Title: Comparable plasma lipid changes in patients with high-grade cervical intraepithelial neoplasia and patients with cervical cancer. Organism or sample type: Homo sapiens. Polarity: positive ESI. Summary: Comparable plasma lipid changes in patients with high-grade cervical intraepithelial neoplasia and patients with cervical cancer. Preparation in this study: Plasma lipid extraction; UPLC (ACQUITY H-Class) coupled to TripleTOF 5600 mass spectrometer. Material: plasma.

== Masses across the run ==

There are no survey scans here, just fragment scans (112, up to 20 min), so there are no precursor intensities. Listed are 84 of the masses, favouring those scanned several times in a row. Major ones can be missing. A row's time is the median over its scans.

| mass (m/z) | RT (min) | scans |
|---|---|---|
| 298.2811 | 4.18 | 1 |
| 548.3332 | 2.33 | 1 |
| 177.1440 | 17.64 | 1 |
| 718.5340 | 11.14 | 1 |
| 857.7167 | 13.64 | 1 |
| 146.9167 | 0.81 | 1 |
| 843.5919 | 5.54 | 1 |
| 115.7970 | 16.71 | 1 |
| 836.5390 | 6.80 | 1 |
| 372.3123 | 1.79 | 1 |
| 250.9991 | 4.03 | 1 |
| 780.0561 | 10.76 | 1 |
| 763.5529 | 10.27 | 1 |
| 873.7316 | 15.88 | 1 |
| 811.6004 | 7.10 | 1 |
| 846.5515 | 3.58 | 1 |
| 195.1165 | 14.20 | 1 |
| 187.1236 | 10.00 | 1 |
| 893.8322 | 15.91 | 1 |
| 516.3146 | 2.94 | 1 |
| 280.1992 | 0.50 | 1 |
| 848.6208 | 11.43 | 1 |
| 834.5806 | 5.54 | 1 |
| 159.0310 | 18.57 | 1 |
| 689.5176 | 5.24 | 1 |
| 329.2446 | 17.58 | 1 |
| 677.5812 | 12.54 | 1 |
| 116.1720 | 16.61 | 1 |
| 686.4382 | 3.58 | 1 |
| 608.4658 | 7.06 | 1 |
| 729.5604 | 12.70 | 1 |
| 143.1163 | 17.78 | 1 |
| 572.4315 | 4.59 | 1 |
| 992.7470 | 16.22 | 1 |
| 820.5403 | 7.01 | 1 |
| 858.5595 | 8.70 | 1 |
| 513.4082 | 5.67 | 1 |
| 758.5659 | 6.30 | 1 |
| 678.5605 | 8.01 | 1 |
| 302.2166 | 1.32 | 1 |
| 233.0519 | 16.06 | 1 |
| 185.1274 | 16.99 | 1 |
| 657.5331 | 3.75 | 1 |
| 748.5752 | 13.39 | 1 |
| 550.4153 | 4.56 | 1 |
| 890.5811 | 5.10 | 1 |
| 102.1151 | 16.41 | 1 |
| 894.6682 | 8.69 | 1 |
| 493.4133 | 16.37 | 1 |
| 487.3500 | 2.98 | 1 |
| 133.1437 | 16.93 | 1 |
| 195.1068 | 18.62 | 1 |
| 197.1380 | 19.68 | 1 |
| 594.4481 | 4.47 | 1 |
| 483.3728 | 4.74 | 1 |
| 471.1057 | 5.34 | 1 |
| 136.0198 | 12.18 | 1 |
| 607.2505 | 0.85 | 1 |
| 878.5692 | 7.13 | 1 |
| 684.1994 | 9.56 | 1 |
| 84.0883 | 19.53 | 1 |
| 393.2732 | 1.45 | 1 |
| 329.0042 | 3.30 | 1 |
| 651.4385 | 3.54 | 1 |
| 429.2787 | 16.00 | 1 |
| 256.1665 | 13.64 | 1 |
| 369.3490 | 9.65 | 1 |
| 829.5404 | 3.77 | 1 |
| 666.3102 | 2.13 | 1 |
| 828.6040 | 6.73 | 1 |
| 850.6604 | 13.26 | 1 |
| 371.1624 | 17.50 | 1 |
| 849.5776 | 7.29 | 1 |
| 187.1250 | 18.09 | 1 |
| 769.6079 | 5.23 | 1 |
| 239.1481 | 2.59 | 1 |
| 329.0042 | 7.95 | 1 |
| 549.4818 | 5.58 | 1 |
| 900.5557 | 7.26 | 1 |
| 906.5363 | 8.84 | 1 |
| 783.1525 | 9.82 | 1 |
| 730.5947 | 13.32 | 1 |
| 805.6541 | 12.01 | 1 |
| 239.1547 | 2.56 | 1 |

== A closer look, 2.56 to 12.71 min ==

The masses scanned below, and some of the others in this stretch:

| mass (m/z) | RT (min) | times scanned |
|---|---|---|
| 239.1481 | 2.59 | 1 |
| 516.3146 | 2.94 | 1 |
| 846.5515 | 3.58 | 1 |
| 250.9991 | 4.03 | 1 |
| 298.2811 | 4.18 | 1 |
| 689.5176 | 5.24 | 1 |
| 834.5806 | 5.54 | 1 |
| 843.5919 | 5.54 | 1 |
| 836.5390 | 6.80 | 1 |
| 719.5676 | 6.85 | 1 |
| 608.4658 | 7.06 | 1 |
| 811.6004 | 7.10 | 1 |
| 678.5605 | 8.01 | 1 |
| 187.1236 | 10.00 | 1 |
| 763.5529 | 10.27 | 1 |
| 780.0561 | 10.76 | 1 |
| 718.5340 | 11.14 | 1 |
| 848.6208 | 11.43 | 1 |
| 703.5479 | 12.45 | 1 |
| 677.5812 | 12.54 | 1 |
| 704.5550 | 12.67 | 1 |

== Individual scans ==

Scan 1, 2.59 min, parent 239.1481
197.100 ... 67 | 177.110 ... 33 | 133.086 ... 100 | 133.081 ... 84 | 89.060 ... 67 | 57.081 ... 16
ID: Tentatively pentaethylene glycol, OCCOCCOCCOCCOCCO (C10H22O6, [M+H]+). (p = 0.63).
Ranked candidates for C10H22O6 [M+H]+: pentaethylene glycol, OCCOCCOCCOCCOCCO (63%); not listed (37%)
Fragment ions: m/z 197.100 C7H17O6+ (loss of C3H6); m/z 133.086 C6H13O3+; m/z 89.060 C4H9O2+

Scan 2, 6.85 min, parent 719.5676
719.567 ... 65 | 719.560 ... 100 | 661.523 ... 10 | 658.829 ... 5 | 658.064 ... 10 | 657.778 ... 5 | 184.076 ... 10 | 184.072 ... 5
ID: Ion formula probably C39H80N2O7P+. (p = 0.53).
Fragment ions: m/z 719.567 precursor; m/z 184.076 C12H10NO+; m/z 184.072 C5H15NO4P+

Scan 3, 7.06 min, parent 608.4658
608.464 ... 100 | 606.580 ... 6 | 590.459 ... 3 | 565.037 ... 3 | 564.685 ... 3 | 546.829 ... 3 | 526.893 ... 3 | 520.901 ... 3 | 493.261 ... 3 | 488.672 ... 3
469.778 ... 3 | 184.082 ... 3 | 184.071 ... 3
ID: Ion formula probably C32H67NO7P+.

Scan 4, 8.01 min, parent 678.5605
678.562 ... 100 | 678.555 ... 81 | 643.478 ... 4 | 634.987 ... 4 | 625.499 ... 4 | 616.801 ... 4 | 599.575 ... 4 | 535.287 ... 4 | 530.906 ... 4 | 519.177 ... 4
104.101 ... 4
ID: Ion formula probably C37H78N2O6P+. The selected precursor is its M+1 isotope peak.

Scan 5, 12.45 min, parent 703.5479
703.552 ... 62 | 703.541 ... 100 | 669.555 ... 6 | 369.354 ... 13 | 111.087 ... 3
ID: Ion formula probably C39H77NO7P+. The selected precursor is its M+1 isotope peak.

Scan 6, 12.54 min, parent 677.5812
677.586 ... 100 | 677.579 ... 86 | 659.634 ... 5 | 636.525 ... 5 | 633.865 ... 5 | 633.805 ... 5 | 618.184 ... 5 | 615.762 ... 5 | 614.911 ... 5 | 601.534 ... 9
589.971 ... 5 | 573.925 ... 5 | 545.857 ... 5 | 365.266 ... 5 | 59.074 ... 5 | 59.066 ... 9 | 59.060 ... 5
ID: Reads as inorganic or metal-containing ion. (p = 0.65)

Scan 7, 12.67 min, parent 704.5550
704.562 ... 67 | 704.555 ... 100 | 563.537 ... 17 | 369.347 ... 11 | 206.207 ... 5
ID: Ion formula probably C39H79NO7P+. A better scan would help confirm this. (p = 0.72).
Fragment ions: m/z 704.562 precursor; m/z 704.555 precursor; m/z 563.537 C37H71O3+

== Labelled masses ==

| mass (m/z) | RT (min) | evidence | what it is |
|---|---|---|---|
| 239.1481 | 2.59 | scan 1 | tentatively pentaethylene glycol, C10H22O6 [M+H]+, usually a lab contaminant |
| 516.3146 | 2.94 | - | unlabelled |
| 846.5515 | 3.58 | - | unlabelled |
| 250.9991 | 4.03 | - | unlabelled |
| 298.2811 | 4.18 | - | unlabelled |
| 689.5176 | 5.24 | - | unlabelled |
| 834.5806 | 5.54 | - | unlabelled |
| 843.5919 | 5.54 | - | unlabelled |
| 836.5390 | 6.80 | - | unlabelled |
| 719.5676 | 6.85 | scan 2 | tentatively C39H80N2O7P+ |
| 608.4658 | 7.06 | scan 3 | tentatively C32H67NO7P+ |
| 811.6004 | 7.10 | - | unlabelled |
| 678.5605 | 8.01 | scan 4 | perhaps an isotope peak of C37H78N2O6P+ |
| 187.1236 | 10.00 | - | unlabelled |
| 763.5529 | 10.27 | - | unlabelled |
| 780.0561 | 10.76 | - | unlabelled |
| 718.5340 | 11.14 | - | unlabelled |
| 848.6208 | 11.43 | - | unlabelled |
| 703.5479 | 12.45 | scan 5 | perhaps an isotope peak of C39H77NO7P+ |
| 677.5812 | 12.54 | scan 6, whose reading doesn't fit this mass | unlabelled |
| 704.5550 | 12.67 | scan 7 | tentatively C39H79NO7P+ |